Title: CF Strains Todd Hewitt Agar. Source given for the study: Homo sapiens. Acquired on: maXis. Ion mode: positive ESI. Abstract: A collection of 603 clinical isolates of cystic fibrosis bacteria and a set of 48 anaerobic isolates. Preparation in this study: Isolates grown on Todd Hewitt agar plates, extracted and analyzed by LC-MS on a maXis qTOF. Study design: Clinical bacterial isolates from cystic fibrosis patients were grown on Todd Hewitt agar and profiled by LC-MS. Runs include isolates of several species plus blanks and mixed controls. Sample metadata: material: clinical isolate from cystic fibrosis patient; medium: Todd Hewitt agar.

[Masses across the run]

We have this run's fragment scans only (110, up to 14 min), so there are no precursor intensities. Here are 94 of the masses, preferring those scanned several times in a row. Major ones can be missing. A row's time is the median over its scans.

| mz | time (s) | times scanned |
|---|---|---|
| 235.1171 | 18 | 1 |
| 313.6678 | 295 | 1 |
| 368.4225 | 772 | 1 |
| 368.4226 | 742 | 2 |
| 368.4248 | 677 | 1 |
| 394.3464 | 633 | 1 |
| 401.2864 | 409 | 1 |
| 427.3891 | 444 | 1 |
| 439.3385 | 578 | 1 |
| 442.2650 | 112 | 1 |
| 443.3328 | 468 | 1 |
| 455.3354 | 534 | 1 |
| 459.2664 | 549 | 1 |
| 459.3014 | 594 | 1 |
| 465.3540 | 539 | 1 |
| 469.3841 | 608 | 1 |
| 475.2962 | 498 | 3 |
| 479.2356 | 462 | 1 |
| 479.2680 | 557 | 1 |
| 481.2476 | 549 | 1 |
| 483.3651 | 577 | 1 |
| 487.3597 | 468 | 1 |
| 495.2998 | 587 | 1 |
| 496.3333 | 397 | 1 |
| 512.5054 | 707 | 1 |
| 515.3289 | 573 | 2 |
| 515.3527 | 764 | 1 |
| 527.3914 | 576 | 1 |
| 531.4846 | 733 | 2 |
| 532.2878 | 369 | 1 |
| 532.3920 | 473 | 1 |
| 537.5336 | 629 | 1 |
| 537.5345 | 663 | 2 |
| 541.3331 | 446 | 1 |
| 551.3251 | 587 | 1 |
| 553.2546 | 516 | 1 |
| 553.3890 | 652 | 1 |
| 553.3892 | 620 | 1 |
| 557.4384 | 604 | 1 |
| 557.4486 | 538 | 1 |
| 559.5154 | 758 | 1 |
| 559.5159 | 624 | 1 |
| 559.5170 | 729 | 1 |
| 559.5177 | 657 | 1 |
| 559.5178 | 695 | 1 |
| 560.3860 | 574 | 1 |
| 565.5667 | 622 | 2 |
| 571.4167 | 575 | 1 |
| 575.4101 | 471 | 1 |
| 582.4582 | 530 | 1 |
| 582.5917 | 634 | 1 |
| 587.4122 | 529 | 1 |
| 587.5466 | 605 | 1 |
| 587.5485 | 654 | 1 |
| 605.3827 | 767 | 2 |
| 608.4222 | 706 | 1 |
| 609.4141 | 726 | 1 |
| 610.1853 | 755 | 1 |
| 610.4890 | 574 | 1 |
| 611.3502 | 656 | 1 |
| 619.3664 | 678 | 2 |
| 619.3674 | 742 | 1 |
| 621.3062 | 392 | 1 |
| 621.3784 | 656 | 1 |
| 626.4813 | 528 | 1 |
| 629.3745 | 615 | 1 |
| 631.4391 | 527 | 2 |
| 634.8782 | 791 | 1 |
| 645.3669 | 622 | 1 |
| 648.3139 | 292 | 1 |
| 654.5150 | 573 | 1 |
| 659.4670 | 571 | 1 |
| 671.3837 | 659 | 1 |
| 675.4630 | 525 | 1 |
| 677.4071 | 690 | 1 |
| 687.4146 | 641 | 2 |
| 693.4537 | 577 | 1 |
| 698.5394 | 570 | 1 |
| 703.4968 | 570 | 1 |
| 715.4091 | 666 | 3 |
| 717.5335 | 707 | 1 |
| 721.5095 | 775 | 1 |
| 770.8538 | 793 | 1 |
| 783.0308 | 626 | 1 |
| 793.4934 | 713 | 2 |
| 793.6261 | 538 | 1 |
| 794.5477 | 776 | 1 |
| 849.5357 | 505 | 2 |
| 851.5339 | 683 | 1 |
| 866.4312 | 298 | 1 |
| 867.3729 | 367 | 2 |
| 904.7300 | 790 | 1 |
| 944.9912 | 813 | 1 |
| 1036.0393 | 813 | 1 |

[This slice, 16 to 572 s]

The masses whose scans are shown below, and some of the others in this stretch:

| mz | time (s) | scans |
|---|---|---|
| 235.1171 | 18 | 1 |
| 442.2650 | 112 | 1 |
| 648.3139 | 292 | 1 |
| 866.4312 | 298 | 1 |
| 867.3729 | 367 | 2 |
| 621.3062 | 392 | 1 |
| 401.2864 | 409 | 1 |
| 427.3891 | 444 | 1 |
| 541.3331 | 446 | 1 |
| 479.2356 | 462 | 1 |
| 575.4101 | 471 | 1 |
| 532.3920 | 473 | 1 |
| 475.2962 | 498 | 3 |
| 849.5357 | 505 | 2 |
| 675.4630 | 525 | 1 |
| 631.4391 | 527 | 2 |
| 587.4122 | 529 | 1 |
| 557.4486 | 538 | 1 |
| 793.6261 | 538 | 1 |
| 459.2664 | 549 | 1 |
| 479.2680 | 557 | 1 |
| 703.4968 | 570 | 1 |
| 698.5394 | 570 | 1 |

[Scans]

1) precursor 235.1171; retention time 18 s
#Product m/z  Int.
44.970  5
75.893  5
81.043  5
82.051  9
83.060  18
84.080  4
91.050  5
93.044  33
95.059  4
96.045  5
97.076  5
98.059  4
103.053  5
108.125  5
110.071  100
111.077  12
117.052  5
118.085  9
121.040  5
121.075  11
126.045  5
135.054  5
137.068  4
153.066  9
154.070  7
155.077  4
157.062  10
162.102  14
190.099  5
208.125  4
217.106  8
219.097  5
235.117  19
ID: [M+H]+ of C11H14N4O2, probably Cyclo(his-pro), O=C1C(Cc2cnc[nH]2)N=C(O)C2CCCN12. Estimated probability 0.78.
Structure candidates for C11H14N4O2 [M+H]+, most likely first: Cyclo(his-pro), O=C1C(Cc2cnc[nH]2)N=C(O)C2CCCN12 (0.78) | other (0.22)
Annotated peaks: 81.043 = C4H5N2+ from *Cc1cnc[nH]1 | 83.060 = C4H7N2+ from *Cc1cnc[nH]1 | 84.080 = C5H10N+ | 91.050 = C2H7N2O2+ | 93.044 = C5H5N2+ | 95.059 = C5H7N2+ | 96.045 = C5H6NO+ | 97.076 = C5H9N2+ | 103.053 = C8H7+ | 110.071 = C5H8N3+ histidine immonium | 118.085 = C5H12NO2+ | 121.040 = C6H5N2O+ | 121.075 = C7H9N2+ | 135.054 = C7H7N2O+ | 153.066 = C7H9N2O2+ from *C1N=C(O)C2CCCN2C1=O | 162.102 = C9H12N3+ | 217.106 = C11H13N4O+ | 235.117 = C11H15N4O2+ (precursor)

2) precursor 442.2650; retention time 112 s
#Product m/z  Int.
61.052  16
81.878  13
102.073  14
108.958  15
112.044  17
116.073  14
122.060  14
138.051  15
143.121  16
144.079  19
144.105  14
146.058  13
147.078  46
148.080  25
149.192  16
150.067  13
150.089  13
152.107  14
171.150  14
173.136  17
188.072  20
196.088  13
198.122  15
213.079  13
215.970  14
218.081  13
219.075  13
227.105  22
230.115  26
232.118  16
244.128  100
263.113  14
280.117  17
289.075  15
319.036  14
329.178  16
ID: Best ion formula, uncertain: C20H36N5O6+. The call may need more than this one scan. Estimated probability 0.56.
Annotated peaks: 122.060 = C7H8NO+ | 152.107 = C9H14NO+ | 171.150 = C9H19N2O+ | 188.072 = C11H10NO2+ | 198.122 = C9H16N3O2+ | 218.081 = C12H12NO3+ | 219.075 = C11H11N2O3+ | 244.128 = C10H18N3O4+ | 280.117 = C14H18NO5+

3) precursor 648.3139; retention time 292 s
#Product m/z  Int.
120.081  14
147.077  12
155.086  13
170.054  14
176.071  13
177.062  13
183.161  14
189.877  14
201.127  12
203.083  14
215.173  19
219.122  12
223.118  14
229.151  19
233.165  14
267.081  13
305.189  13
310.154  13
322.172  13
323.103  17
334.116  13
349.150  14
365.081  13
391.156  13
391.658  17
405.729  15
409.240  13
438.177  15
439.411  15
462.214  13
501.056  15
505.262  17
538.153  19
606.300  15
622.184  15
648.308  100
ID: Best ion formula, uncertain: C31H43N7NaO7+. This ion alone may not settle the call. Estimated probability 0.71.
Annotated peaks: 120.081 = C8H10N+ | 155.086 = C12H11+ | 176.071 = C10H10NO2+ | 183.161 = C9H19N4+ | 201.127 = C14H17O+ | 229.151 = C9H22N2NaO3+ | 233.165 = C14H21N2O+ | 391.156 = C16H24N4NaO6+ | 648.308 = C31H43N7NaO7+ (precursor)

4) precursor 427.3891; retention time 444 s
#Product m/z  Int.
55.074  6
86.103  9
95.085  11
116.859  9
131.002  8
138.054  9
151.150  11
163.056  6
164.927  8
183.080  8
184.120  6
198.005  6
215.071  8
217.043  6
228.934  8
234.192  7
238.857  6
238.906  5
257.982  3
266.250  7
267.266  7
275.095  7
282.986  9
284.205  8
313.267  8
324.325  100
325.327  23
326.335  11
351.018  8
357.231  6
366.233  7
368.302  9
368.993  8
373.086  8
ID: Likely formula C25H50N2O3 ([M+H]+, ion C25H51N2O3+). Estimated probability 0.93.
Structure candidates for C25H50N2O3 [M+H]+, most likely first: carboxymethyl-dimethyl-[3-(octadecanoylamino)propyl]azanium, CCCCCCCCCCCCCCCCCC(=O)NCCC[N+](C)(C)CC(=O)[O-] (0.39) | CC(C)CCCCCCCCCCCCCCC(=O)NCCC[N+](C)(C)CC(=O)[O-] (0.08) | other (0.53)
Annotated peaks: 95.085 = C7H11+ | 138.054 = C7H8NO2+ | 267.266 = C18H35O+ | 324.325 = C21H42NO+

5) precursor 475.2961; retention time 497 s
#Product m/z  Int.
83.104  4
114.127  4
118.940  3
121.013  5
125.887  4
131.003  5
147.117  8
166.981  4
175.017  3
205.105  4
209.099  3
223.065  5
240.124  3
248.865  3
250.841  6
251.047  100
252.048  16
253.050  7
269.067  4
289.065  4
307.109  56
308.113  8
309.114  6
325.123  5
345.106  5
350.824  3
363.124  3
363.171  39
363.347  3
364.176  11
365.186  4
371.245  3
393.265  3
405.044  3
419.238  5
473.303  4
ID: [M+H]+ of C28H43O4P; best candidate, uncertain: bis(2,4-ditert-butylphenyl) hydrogen phosphate, CC(C)(C)c1ccc(OP(=O)(O)Oc2ccc(C(C)(C)C)cc2C(C)(C)C)c(C(C)(C)C)c1. Estimated probability 0.66.
Structure candidates for C28H43O4P [M+H]+, most likely first: bis(2,4-ditert-butylphenyl) hydrogen phosphate, CC(C)(C)c1ccc(OP(=O)(O)Oc2ccc(C(C)(C)C)cc2C(C)(C)C)c(C(C)(C)C)c1 (0.66) | other (0.34)
Annotated peaks: 147.117 = C11H15+ | 307.109 = C16H20O4P+ | 363.171 = C20H28O4P+ | 365.186 = C20H30O4P+

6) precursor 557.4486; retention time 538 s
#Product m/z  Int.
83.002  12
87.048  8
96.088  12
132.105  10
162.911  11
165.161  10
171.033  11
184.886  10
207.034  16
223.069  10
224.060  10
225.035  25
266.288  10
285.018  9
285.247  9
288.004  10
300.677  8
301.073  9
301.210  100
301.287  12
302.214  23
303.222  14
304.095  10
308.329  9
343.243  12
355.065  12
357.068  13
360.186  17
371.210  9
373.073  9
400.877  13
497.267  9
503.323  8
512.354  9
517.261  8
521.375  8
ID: Best ion formula, uncertain: C31H61N2O6+. A better scan would help confirm this.

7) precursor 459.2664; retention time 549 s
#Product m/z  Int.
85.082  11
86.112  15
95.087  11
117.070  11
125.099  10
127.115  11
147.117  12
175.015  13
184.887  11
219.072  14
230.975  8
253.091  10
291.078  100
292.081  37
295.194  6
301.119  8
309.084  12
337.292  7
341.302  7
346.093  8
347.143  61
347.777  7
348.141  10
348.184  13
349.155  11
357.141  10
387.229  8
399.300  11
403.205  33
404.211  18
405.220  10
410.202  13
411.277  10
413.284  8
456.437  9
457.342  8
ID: Low-mass fragments fit 147.117 C11H15+, 117.070 C9H9+. No formula scored well. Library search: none.

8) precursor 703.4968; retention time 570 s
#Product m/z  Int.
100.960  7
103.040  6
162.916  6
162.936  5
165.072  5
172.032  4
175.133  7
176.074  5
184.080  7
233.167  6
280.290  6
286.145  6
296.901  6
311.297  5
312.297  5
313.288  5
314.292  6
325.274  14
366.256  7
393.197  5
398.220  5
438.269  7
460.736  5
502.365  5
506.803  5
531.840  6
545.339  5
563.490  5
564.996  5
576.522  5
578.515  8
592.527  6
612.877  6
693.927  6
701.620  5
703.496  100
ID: Best ion formula, uncertain: C36H72NaO11+. This ion alone may not settle the call.

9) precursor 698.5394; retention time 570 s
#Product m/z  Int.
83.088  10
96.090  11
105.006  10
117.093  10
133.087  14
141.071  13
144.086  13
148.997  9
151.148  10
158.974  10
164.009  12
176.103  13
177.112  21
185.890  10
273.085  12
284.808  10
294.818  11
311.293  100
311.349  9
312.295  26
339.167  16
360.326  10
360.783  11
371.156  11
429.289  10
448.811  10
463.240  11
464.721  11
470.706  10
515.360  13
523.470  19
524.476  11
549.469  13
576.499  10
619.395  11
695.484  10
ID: [M+NH4]+ of C36H72O11; a weak lead is CCCCCCCCCCCCCCCCCC(=O)OCCOCCOCCOCCOCCOCCOCCOCCOCCO or something close to it. Estimated probability 0.50.
Annotated peaks: 151.148 = C11H19+ | 177.112 = C8H17O4+ | 311.293 = C20H39O2+ | 360.326 = C24H42NO+ | 371.156 = C14H27O11+ | 523.470 = C33H63O4+ | 549.469 = C31H65O7+

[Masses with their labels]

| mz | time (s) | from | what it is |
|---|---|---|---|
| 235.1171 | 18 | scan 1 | likely Cyclo(his-pro), C11H14N4O2 [M+H]+ |
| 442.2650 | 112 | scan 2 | tentatively C20H36N5O6+ |
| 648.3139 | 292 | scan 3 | tentatively C31H43N7NaO7+ |
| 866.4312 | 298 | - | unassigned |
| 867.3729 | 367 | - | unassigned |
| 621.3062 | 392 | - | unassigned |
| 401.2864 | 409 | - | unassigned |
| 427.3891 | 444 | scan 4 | probably C25H50N2O3 [M+H]+ |
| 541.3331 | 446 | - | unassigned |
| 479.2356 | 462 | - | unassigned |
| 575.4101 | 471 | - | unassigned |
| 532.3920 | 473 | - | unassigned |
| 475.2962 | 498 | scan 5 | tentatively bis(2,4-ditert-butylphenyl) hydrogen phosphate, C28H43O4P [M+H]+, usually a lab contaminant |
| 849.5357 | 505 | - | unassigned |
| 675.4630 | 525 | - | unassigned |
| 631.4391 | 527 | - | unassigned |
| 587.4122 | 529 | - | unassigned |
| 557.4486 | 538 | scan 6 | tentatively C31H61N2O6+ |
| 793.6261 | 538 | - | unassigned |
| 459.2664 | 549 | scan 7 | unassigned |
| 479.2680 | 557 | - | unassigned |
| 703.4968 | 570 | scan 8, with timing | probably [M+Na]+ of the molecule that gives 698.5394 (C36H72O11), usually a lab contaminant |
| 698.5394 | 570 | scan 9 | tentatively CCCCCCCCCCCCCCCCCC(=O)OCCOCCOCCOCCOCCOCCOCCOCCOCCO or an isomer, C36H72O11 [M+NH4]+, usually a lab contaminant |

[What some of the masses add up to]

- At 570 s, 2 masses probably come from one molecule, tentatively CCCCCCCCCCCCCCCCCC(=O)OCCOCCOCCOCCOCCOCCOCCOCCOCCO or an isomer (C36H72O11), usually a lab contaminant: 698.5394 [M+NH4]+ and 703.4968 [M+Na]+.